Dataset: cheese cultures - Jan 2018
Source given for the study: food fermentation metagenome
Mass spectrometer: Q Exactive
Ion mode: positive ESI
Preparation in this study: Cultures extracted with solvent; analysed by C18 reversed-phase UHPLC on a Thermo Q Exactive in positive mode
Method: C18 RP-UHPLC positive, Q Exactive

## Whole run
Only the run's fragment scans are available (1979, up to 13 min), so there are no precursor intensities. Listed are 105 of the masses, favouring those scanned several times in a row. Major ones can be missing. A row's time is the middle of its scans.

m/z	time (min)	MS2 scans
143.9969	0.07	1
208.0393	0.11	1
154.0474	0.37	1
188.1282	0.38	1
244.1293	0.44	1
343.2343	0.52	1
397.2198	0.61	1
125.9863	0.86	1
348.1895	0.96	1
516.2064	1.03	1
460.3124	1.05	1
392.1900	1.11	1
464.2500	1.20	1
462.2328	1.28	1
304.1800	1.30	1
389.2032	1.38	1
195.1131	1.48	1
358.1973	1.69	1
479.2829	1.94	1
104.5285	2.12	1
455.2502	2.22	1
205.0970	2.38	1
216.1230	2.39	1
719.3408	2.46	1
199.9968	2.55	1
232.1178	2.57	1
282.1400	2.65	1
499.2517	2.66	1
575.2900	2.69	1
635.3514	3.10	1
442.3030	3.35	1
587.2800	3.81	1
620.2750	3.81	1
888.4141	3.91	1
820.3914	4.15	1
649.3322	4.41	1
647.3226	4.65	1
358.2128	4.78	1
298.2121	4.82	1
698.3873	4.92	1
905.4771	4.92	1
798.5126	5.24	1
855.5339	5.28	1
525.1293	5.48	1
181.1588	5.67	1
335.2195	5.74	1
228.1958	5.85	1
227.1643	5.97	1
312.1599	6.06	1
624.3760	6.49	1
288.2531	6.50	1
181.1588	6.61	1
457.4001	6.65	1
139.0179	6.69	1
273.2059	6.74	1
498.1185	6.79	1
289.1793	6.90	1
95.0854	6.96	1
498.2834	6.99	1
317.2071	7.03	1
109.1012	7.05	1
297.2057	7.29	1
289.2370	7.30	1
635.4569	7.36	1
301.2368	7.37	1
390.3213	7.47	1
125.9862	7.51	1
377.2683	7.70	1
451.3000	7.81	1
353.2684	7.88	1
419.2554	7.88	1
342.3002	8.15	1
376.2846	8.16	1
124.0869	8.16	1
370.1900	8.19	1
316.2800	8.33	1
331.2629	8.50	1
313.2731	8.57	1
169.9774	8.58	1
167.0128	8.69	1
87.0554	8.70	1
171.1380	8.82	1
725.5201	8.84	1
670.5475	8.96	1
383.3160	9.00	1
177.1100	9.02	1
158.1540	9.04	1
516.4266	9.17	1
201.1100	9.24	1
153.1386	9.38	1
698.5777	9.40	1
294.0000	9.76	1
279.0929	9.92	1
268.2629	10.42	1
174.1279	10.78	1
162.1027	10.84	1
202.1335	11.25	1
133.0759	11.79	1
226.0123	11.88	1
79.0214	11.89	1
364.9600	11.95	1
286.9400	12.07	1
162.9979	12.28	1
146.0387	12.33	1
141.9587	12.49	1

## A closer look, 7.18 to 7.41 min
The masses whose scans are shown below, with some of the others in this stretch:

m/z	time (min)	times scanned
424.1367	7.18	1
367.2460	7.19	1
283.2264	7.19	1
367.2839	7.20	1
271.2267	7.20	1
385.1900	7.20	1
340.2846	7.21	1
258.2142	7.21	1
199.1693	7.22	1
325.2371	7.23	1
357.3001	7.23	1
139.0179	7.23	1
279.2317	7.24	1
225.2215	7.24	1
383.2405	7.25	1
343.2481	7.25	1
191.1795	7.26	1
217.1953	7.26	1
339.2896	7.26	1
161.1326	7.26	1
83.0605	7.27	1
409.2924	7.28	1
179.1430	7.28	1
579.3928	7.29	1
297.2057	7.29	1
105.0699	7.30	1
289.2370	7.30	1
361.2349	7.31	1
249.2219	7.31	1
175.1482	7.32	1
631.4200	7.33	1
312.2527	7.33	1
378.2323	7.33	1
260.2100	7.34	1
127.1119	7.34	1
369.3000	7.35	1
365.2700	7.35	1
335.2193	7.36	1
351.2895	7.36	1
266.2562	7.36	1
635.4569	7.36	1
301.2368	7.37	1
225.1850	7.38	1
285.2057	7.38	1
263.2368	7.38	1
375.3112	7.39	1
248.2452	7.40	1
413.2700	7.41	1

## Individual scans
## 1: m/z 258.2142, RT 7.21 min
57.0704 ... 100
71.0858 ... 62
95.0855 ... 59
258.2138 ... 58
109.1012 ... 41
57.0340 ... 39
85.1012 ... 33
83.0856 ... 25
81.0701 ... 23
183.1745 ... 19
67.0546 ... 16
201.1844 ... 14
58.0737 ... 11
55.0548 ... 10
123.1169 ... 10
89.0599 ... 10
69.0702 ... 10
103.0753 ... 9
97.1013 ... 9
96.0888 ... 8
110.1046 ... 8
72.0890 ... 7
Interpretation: By mass alone: 57.0704 C4H9+, 57.0340 C3H5O+, 55.0548 C4H7+.

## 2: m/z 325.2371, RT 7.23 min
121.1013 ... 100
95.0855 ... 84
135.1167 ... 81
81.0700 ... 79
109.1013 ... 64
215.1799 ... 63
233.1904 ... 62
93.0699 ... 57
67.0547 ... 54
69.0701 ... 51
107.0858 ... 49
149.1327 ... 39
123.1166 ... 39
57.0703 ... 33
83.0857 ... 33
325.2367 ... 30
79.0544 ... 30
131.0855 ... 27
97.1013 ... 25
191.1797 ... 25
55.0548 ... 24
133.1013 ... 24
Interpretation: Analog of MG 18:3; mass difference -28.0313, -C2H4. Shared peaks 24, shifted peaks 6. Likely C19H32O4, observed as [M+H]+. Probably C2H4 fewer (chain two carbons shorter); the site is not known. The formula is firmer than the structure.
Assigned peaks:
- m/z 55.0548 C4H7+
- m/z 57.0703 C4H9+
- m/z 67.0547 C5H7+
- m/z 69.0701 C5H9+
- m/z 79.0544 C6H7+
- m/z 81.0700 C6H9+
- m/z 83.0857 C6H11+
- m/z 93.0699 C7H9+
- m/z 95.0855 C7H11+
- m/z 97.1013 C7H13+
- m/z 107.0858 C8H11+
- m/z 109.1013 C8H13+
- m/z 121.1013 C9H13+
- m/z 123.1166 C9H15+
- m/z 131.0855 C10H11+
- m/z 133.1013 C10H13+ loss of C9H20O4
- m/z 135.1167 C10H15+ loss of C9H18O4
- m/z 149.1327 C11H17+ loss of C8H16O4
- m/z 215.1799 C16H23+
- m/z 233.1904 C16H25O+ loss of C3H8O3
- m/z 325.2367 precursor

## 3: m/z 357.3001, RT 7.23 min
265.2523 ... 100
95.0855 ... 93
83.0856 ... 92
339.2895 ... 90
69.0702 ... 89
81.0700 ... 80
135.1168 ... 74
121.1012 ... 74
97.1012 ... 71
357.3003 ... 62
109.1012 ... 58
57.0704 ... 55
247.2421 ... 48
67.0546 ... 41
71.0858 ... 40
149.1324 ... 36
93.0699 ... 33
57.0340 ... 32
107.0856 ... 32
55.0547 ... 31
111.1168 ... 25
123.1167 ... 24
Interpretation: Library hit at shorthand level: MG 18:1 | C21H40O4 | [M+H]+.
Assigned peaks:
- m/z 55.0547 C4H7+
- m/z 57.0340 C3H5O+
- m/z 57.0704 C4H9+
- m/z 67.0546 C5H7+
- m/z 69.0702 C5H9+
- m/z 71.0858 C5H11+
- m/z 81.0700 C6H9+
- m/z 83.0856 C6H11+
- m/z 93.0699 C7H9+
- m/z 95.0855 C7H11+
- m/z 97.1012 C7H13+
- m/z 107.0856 C8H11+
- m/z 109.1012 C8H13+
- m/z 111.1168 C8H15+
- m/z 121.1012 C9H13+
- m/z 123.1167 C9H15+
- m/z 135.1168 C10H15+
- m/z 149.1324 C11H17+
- m/z 247.2421 C18H31+
- m/z 265.2523 C18H33O+ loss of C3H8O3
- m/z 339.2895 C21H39O3+ loss of H2O
- m/z 357.3003 precursor

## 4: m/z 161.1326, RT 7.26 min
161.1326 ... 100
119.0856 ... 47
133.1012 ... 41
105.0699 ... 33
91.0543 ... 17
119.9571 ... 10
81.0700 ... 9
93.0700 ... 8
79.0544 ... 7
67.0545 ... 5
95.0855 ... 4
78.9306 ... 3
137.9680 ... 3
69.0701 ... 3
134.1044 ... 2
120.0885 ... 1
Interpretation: Composition C12H17+; not identified further. Confidence 0.99.
Assigned peaks:
- m/z 67.0545 C5H7+ loss of C7H10
- m/z 69.0701 C5H9+ loss of C7H8
- m/z 79.0544 C6H7+ loss of C6H10
- m/z 81.0700 C6H9+ loss of C6H8
- m/z 91.0543 C7H7+ loss of C5H10
- m/z 93.0700 C7H9+ loss of C5H8
- m/z 95.0855 C7H11+ loss of C5H6
- m/z 105.0699 C8H9+ loss of C4H8
- m/z 119.0856 C9H11+ loss of C3H6
- m/z 133.1012 C10H13+ loss of C2H4
- m/z 161.1326 precursor

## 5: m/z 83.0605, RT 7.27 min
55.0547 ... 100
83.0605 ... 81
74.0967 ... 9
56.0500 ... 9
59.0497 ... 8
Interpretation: Likely formula C4H6N2 ([M+H]+, ion C4H7N2+).

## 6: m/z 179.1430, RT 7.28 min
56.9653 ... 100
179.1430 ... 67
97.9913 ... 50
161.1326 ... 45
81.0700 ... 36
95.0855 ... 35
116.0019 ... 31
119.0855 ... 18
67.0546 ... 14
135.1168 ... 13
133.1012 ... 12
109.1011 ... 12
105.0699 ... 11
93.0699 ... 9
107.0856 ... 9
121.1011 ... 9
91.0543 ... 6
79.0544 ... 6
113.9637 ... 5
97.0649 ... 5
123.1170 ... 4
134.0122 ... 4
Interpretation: Composition C12H19O+; not identified further. Confidence 0.99.
Chance of each structure for C12H18O [M+H]+:
- 0.39 2-cyclohexylidenecyclohexan-1-one, O=C1CCCCC1=C1CCCCC1
- 0.05 dodeca-2,4,6-trienal, CCCCCC=CC=CC=CC=O
- 0.56 other
Assigned peaks:
- m/z 67.0546 C5H7+ loss of C7H12O
- m/z 79.0544 C6H7+ loss of C6H12O
- m/z 81.0700 C6H9+ loss of C6H10O
- m/z 91.0543 C7H7+ loss of C5H12O
- m/z 93.0699 C7H9+ loss of C5H10O
- m/z 95.0855 C7H11+ loss of C5H8O
- m/z 97.0649 C6H9O+ loss of C6H10
- m/z 105.0699 C8H9+ loss of C4H10O
- m/z 107.0856 C8H11+ loss of C4H8O
- m/z 109.1011 C8H13+ loss of C4H6O
- m/z 119.0855 C9H11+ loss of C3H8O
- m/z 121.1011 C9H13+ loss of C3H6O
- m/z 123.1170 C9H15+ loss of C3H4O
- m/z 133.1012 C10H13+ loss of C2H6O
- m/z 135.1168 C10H15+ loss of C2H4O
- m/z 161.1326 C12H17+ loss of H2O
- m/z 179.1430 precursor

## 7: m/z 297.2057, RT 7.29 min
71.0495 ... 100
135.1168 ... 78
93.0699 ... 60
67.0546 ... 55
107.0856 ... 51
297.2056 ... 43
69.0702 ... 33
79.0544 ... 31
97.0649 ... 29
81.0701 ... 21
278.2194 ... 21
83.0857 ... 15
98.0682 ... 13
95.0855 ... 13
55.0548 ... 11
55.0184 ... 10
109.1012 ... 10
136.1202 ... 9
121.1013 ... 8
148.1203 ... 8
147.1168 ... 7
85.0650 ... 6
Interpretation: Ion C17H29O4+; neutral C17H28O4, RDBE 4; structure open.
Assigned peaks:
- m/z 55.0184 C3H3O+
- m/z 55.0548 C4H7+
- m/z 67.0546 C5H7+
- m/z 69.0702 C5H9+
- m/z 71.0495 C4H7O+
- m/z 79.0544 C6H7+
- m/z 81.0701 C6H9+
- m/z 83.0857 C6H11+
- m/z 85.0650 C5H9O+
- m/z 93.0699 C7H9+
- m/z 95.0855 C7H11+
- m/z 97.0649 C6H9O+
- m/z 107.0856 C8H11+ loss of C9H18O4
- m/z 109.1012 C8H13+ loss of C9H16O4
- m/z 121.1013 C9H13+ loss of C8H16O4
- m/z 135.1168 C10H15+ loss of C7H14O4
- m/z 147.1168 C11H15+ loss of C6H14O4
- m/z 297.2056 precursor

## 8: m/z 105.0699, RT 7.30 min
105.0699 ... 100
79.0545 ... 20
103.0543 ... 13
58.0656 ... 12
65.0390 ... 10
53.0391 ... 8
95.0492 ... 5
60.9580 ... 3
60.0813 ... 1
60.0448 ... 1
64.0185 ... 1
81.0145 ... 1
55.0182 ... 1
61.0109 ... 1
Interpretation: Composition C8H9+; not identified further. Confidence 1.00.
Assigned peaks:
- m/z 53.0391 C4H5+ loss of C4H4
- m/z 65.0390 C5H5+ loss of C3H4
- m/z 79.0545 C6H7+ loss of C2H2
- m/z 105.0699 precursor

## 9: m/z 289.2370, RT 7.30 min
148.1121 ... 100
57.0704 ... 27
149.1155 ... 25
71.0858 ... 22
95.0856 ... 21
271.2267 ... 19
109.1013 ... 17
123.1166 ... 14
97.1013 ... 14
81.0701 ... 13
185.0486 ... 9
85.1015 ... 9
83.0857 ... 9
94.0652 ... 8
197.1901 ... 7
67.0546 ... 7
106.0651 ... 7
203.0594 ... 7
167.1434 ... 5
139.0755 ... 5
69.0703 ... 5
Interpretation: Composition C16H33O4+; not identified further. Confidence 0.95. Class: Glycerolipids.
Assigned peaks:
- m/z 57.0704 C4H9+
- m/z 67.0546 C5H7+
- m/z 69.0703 C5H9+
- m/z 71.0858 C5H11+
- m/z 81.0701 C6H9+
- m/z 83.0857 C6H11+
- m/z 85.1015 C6H13+
- m/z 95.0856 C7H11+
- m/z 97.1013 C7H13+ loss of C9H20O4
- m/z 109.1013 C8H13+
- m/z 123.1166 C9H15+
- m/z 139.0755 C8H11O2+
- m/z 197.1901 C13H25O+ loss of C3H8O3
- m/z 271.2267 C16H31O3+ loss of H2O

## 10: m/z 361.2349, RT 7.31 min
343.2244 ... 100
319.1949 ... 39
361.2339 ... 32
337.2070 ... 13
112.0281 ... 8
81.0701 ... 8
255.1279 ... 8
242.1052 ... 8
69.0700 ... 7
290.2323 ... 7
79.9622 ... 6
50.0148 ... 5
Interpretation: Likely formula C20H34O4 ([M+Na]+, ion C20H34NaO4+). Confidence 0.89.
Assigned peaks:
- m/z 69.0700 C5H9+
- m/z 81.0701 C6H9+
- m/z 343.2244 C20H32NaO3+ loss of H2O
- m/z 361.2339 precursor

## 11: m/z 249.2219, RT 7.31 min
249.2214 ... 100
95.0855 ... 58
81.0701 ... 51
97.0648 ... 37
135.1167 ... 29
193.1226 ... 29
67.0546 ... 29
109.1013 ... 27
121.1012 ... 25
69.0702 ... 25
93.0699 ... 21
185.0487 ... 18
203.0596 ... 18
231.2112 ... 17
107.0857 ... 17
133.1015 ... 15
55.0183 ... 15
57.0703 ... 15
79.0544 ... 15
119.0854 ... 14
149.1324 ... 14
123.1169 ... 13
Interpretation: Composition C17H29O+; not identified further. Confidence 1.00.
Assigned peaks:
- m/z 55.0183 C3H3O+ loss of C14H26
- m/z 57.0703 C4H9+ loss of C13H20O
- m/z 67.0546 C5H7+ loss of C12H22O
- m/z 69.0702 C5H9+ loss of C12H20O
- m/z 79.0544 C6H7+ loss of C11H22O
- m/z 81.0701 C6H9+ loss of C11H20O
- m/z 93.0699 C7H9+ loss of C10H20O
- m/z 95.0855 C7H11+ loss of C10H18O
- m/z 97.0648 C6H9O+ loss of C11H20
- m/z 107.0857 C8H11+ loss of C9H18O
- m/z 109.1013 C8H13+ loss of C9H16O
- m/z 119.0854 C9H11+ loss of C8H18O
- m/z 121.1012 C9H13+ loss of C8H16O
- m/z 123.1169 C9H15+ loss of C8H14O
- m/z 133.1015 C10H13+ loss of C7H16O
- m/z 135.1167 C10H15+ loss of C7H14O
- m/z 149.1324 C11H17+ loss of C6H12O
- m/z 231.2112 C17H27+ loss of H2O
- m/z 249.2214 precursor

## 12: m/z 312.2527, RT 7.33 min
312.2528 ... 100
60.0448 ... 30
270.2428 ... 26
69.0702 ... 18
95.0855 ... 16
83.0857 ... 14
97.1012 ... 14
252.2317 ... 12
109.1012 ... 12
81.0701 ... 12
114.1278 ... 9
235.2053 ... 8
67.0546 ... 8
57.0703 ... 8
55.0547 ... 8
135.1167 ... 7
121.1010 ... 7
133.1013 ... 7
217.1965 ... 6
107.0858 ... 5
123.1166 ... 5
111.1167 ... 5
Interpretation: Composition C18H34NO3+; not identified further. Confidence 0.99.
Assigned peaks:
- m/z 55.0547 C4H7+
- m/z 57.0703 C4H9+
- m/z 60.0448 C2H6NO+
- m/z 67.0546 C5H7+
- m/z 69.0702 C5H9+
- m/z 81.0701 C6H9+
- m/z 83.0857 C6H11+
- m/z 95.0855 C7H11+
- m/z 97.1012 C7H13+
- m/z 107.0858 C8H11+
- m/z 109.1012 C8H13+
- m/z 111.1167 C8H15+
- m/z 114.1278 C7H16N+ loss of C11H18O3
- m/z 121.1010 C9H13+ loss of C9H21NO3
- m/z 123.1166 C9H15+ loss of C9H19NO3
- m/z 133.1013 C10H13+
- m/z 135.1167 C10H15+ loss of C8H19NO3
- m/z 235.2053 C16H27O+ loss of C2H7NO2
- m/z 252.2317 C16H30NO+ loss of C2H4O2
- m/z 270.2428 C16H32NO2+ loss of C2H2O
- m/z 312.2528 precursor

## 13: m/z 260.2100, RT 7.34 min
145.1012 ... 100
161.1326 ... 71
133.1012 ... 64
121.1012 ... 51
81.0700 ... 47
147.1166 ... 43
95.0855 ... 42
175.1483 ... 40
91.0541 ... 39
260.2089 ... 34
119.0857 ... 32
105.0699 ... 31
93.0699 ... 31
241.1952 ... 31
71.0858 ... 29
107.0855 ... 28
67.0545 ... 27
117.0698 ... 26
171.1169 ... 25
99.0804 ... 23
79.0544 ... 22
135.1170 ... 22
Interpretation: Tentative composition C18H27O+. What was isolated is the M+1 isotope of that ion. Confidence 0.56.

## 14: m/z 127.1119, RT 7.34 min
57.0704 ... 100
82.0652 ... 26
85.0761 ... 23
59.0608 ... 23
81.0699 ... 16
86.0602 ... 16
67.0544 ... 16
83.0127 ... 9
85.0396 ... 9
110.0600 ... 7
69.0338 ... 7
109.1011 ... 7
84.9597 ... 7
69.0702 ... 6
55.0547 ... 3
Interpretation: Composition C8H15O+; not identified further. Confidence 1.00.
Assigned peaks:
- m/z 57.0704 C4H9+ loss of C4H6O
- m/z 67.0544 C5H7+ loss of C3H8O
- m/z 69.0338 C4H5O+ loss of C4H10
- m/z 69.0702 C5H9+ loss of C3H6O
- m/z 81.0699 C6H9+ loss of C2H6O
- m/z 109.1011 C8H13+ loss of H2O

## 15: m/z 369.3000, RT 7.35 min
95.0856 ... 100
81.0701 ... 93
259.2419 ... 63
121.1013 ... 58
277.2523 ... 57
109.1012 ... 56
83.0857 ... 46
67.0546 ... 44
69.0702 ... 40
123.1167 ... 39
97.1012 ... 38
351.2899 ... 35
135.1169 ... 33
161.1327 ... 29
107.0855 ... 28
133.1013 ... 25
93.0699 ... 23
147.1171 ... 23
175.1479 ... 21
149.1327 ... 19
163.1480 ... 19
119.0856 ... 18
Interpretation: Likely the lipid MG 19:2 (C22H40O4, [M+H]+). Confidence 0.80.
Assigned peaks:
- m/z 67.0546 C5H7+
- m/z 69.0702 C5H9+
- m/z 81.0701 C6H9+
- m/z 83.0857 C6H11+
- m/z 93.0699 C7H9+
- m/z 95.0856 C7H11+
- m/z 97.1012 C7H13+
- m/z 107.0855 C8H11+
- m/z 109.1012 C8H13+
- m/z 119.0856 C9H11+
- m/z 121.1013 C9H13+
- m/z 123.1167 C9H15+
- m/z 133.1013 C10H13+
- m/z 135.1169 C10H15+
- m/z 147.1171 C11H15+
- m/z 149.1327 C11H17+
- m/z 161.1327 C12H17+
- m/z 163.1480 C12H19+
- m/z 175.1479 C13H19+
- m/z 259.2419 C19H31+
- m/z 277.2523 C19H33O+ loss of C3H8O3
- m/z 351.2899 C22H39O3+ loss of H2O

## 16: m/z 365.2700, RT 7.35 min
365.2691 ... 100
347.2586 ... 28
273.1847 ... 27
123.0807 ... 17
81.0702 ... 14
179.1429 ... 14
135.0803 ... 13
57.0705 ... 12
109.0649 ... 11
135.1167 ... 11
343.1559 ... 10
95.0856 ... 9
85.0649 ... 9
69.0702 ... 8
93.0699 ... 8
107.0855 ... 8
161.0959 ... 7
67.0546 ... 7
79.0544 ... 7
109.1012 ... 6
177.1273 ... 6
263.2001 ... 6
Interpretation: Composition C22H37O4+; not identified further. Confidence 0.99.
Assigned peaks:
- m/z 57.0705 C4H9+
- m/z 67.0546 C5H7+
- m/z 69.0702 C5H9+
- m/z 79.0544 C6H7+
- m/z 81.0702 C6H9+
- m/z 85.0649 C5H9O+
- m/z 93.0699 C7H9+
- m/z 95.0856 C7H11+
- m/z 107.0855 C8H11+
- m/z 109.0649 C7H9O+
- m/z 109.1012 C8H13+
- m/z 123.0807 C8H11O+
- m/z 135.0803 C9H11O+
- m/z 135.1167 C10H15+
- m/z 161.0959 C11H13O+
- m/z 177.1273 C12H17O+ loss of C10H20O3
- m/z 179.1429 C12H19O+ loss of C10H18O3
- m/z 263.2001 C17H27O2+ loss of C5H10O2
- m/z 347.2586 C22H35O3+ loss of H2O
- m/z 365.2691 precursor

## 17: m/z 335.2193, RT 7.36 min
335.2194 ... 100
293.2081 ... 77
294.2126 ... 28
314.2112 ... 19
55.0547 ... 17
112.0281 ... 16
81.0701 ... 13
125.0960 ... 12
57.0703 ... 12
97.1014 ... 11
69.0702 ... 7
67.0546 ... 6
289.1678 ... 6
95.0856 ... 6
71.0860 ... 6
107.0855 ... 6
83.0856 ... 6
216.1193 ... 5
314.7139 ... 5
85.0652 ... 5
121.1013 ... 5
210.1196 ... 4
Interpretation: Mass differences fit C2H2O to 293.2081. By mass alone: 125.0960 C8H13O+, 121.1013 C9H13+, 107.0855 C8H11+, 97.1014 C7H13+, 95.0856 C7H11+, 85.0652 C5H9O+, 83.0856 C6H11+, 81.0701 C6H9+, 71.0860 C5H11+, 69.0702 C5H9+, 67.0546 C5H7+, 57.0703 C4H9+, 55.0547 C4H7+.

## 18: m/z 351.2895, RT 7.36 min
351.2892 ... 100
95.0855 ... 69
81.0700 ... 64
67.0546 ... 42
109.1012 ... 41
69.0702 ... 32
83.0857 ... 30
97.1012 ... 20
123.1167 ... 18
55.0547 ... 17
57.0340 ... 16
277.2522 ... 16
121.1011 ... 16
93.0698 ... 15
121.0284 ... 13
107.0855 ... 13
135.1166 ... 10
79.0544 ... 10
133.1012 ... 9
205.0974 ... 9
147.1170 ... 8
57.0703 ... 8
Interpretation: Elutes with scan 15, and together they fit one molecule, C22H40O4, as [M+H]+ there and [M+H-H2O]+ here. So this ion is probably C22H39O3+.
Assigned peaks:
- m/z 55.0547 C4H7+
- m/z 57.0340 C3H5O+
- m/z 57.0703 C4H9+
- m/z 67.0546 C5H7+
- m/z 69.0702 C5H9+
- m/z 79.0544 C6H7+
- m/z 81.0700 C6H9+
- m/z 83.0857 C6H11+
- m/z 93.0698 C7H9+
- m/z 95.0855 C7H11+
- m/z 97.1012 C7H13+
- m/z 107.0855 C8H11+
- m/z 109.1012 C8H13+
- m/z 121.0284 C7H5O2+
- m/z 121.1011 C9H13+
- m/z 123.1167 C9H15+
- m/z 133.1012 C10H13+
- m/z 135.1166 C10H15+
- m/z 147.1170 C11H15+
- m/z 277.2522 C19H33O+ loss of C3H6O2
- m/z 351.2892 precursor

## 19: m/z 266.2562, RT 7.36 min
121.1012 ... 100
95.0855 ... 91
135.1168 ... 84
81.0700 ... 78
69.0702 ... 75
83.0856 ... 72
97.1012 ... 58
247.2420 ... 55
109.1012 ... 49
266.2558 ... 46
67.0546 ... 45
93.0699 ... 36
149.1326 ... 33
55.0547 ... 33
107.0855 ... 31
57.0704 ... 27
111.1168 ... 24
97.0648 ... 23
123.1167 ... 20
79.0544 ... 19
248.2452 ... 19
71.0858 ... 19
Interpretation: By mass alone: 71.0858 C5H11+, 57.0704 C4H9+, 55.0547 C4H7+.

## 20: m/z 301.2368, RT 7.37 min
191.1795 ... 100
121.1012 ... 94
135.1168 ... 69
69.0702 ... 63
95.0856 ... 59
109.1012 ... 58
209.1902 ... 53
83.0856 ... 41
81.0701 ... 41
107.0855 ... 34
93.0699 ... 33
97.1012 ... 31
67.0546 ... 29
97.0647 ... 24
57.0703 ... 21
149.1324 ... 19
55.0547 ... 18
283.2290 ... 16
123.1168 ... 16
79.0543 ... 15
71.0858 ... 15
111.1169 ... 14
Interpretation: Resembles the [M+H]+ spectrum of MG 18:1 (m/z 357.2999); the precursor differs by -C4H8. (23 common, 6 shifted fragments) Formula C17H32O4, [M+H]+. Suggests C4H8 fewer (shorter chain). The formula is firmer than the structure.
Assigned peaks:
- m/z 55.0547 C4H7+
- m/z 57.0703 C4H9+
- m/z 67.0546 C5H7+
- m/z 69.0702 C5H9+
- m/z 71.0858 C5H11+
- m/z 79.0543 C6H7+
- m/z 81.0701 C6H9+
- m/z 83.0856 C6H11+
- m/z 93.0699 C7H9+
- m/z 95.0856 C7H11+
- m/z 97.0647 C6H9O+
- m/z 97.1012 C7H13+
- m/z 107.0855 C8H11+
- m/z 109.1012 C8H13+ loss of C9H20O4
- m/z 111.1169 C8H15+ loss of C9H18O4
- m/z 121.1012 C9H13+
- m/z 123.1168 C9H15+ loss of C8H18O4
- m/z 135.1168 C10H15+
- m/z 149.1324 C11H17+
- m/z 191.1795 C14H23+
- m/z 209.1902 C14H25O+ loss of C3H8O3

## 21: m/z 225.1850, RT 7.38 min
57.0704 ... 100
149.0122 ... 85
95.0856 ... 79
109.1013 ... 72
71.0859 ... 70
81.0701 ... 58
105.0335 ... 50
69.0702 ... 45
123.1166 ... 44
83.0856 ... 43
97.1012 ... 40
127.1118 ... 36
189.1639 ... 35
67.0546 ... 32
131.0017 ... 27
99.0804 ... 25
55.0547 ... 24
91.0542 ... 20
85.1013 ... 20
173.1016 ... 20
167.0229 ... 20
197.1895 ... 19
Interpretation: Composition C14H25O2+; not identified further. Confidence 1.00.
Assigned peaks:
- m/z 55.0547 C4H7+ loss of C10H18O2
- m/z 57.0704 C4H9+ loss of C10H16O2
- m/z 67.0546 C5H7+ loss of C9H18O2
- m/z 69.0702 C5H9+ loss of C9H16O2
- m/z 71.0859 C5H11+ loss of C9H14O2
- m/z 81.0701 C6H9+ loss of C8H16O2
- m/z 83.0856 C6H11+ loss of C8H14O2
- m/z 85.1013 C6H13+ loss of C8H12O2
- m/z 91.0542 C7H7+
- m/z 95.0856 C7H11+ loss of C7H14O2
- m/z 97.1012 C7H13+ loss of C7H12O2
- m/z 99.0804 C6H11O+ loss of C8H14O
- m/z 109.1013 C8H13+ loss of C6H12O2
- m/z 123.1166 C9H15+ loss of C5H10O2
- m/z 127.1118 C8H15O+ loss of C6H10O
- m/z 189.1639 C14H21+ loss of 2 H2O
- m/z 197.1895 C13H25O+ loss of CO

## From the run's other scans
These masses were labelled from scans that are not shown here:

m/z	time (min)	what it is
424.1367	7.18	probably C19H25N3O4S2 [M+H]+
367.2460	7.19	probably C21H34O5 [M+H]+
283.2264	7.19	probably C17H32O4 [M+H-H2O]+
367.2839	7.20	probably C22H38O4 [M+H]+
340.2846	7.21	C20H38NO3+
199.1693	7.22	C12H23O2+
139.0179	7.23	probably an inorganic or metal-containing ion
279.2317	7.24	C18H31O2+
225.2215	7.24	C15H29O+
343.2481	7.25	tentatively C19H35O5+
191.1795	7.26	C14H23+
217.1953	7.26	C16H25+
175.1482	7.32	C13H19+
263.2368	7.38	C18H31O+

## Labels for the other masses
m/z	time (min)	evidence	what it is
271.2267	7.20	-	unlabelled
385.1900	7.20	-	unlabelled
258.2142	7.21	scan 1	unlabelled
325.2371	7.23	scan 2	probably C19H32O4 [M+H]+
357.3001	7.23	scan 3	putatively MG 18:1, C21H40O4 [M+H]+
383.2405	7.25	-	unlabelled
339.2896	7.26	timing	probably [M+H-H2O]+ of the molecule that gives 357.3001 (putatively MG 18:1)
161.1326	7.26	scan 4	C12H17+
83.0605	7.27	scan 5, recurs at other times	probably C4H6N2 [M+H]+ (perhaps background, or a peak's tail)
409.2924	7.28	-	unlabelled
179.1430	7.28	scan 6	C12H19O+
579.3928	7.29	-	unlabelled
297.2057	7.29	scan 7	C17H29O4+
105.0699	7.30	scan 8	C8H9+
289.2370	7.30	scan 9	C16H33O4+
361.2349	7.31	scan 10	probably C20H34O4 [M+Na]+
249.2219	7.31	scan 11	C17H29O+
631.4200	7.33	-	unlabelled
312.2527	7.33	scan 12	C18H34NO3+
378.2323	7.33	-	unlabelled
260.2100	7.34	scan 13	perhaps an isotope peak of C18H27O+
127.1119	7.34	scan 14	C8H15O+
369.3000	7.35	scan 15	likely MG 19:2, C22H40O4 [M+H]+
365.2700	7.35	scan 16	C22H37O4+
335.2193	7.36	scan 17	unlabelled
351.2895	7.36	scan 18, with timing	probably [M+H-H2O]+ of the molecule that gives 369.3000 (likely MG 19:2)
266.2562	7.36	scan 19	unlabelled
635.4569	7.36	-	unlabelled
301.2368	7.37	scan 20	probably C17H32O4 [M+H]+
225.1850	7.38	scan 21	C14H25O2+
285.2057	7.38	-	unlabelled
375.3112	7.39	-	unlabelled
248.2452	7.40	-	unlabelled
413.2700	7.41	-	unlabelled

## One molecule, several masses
- At 7.23 min, 2 masses probably come from one molecule, putatively MG 18:1 (C21H40O4): 357.3001 [M+H]+ and 339.2896 [M+H-H2O]+.
- At 7.35 min, 2 masses probably come from one molecule, likely MG 19:2 (C22H40O4): 369.3000 [M+H]+ and 351.2895 [M+H-H2O]+.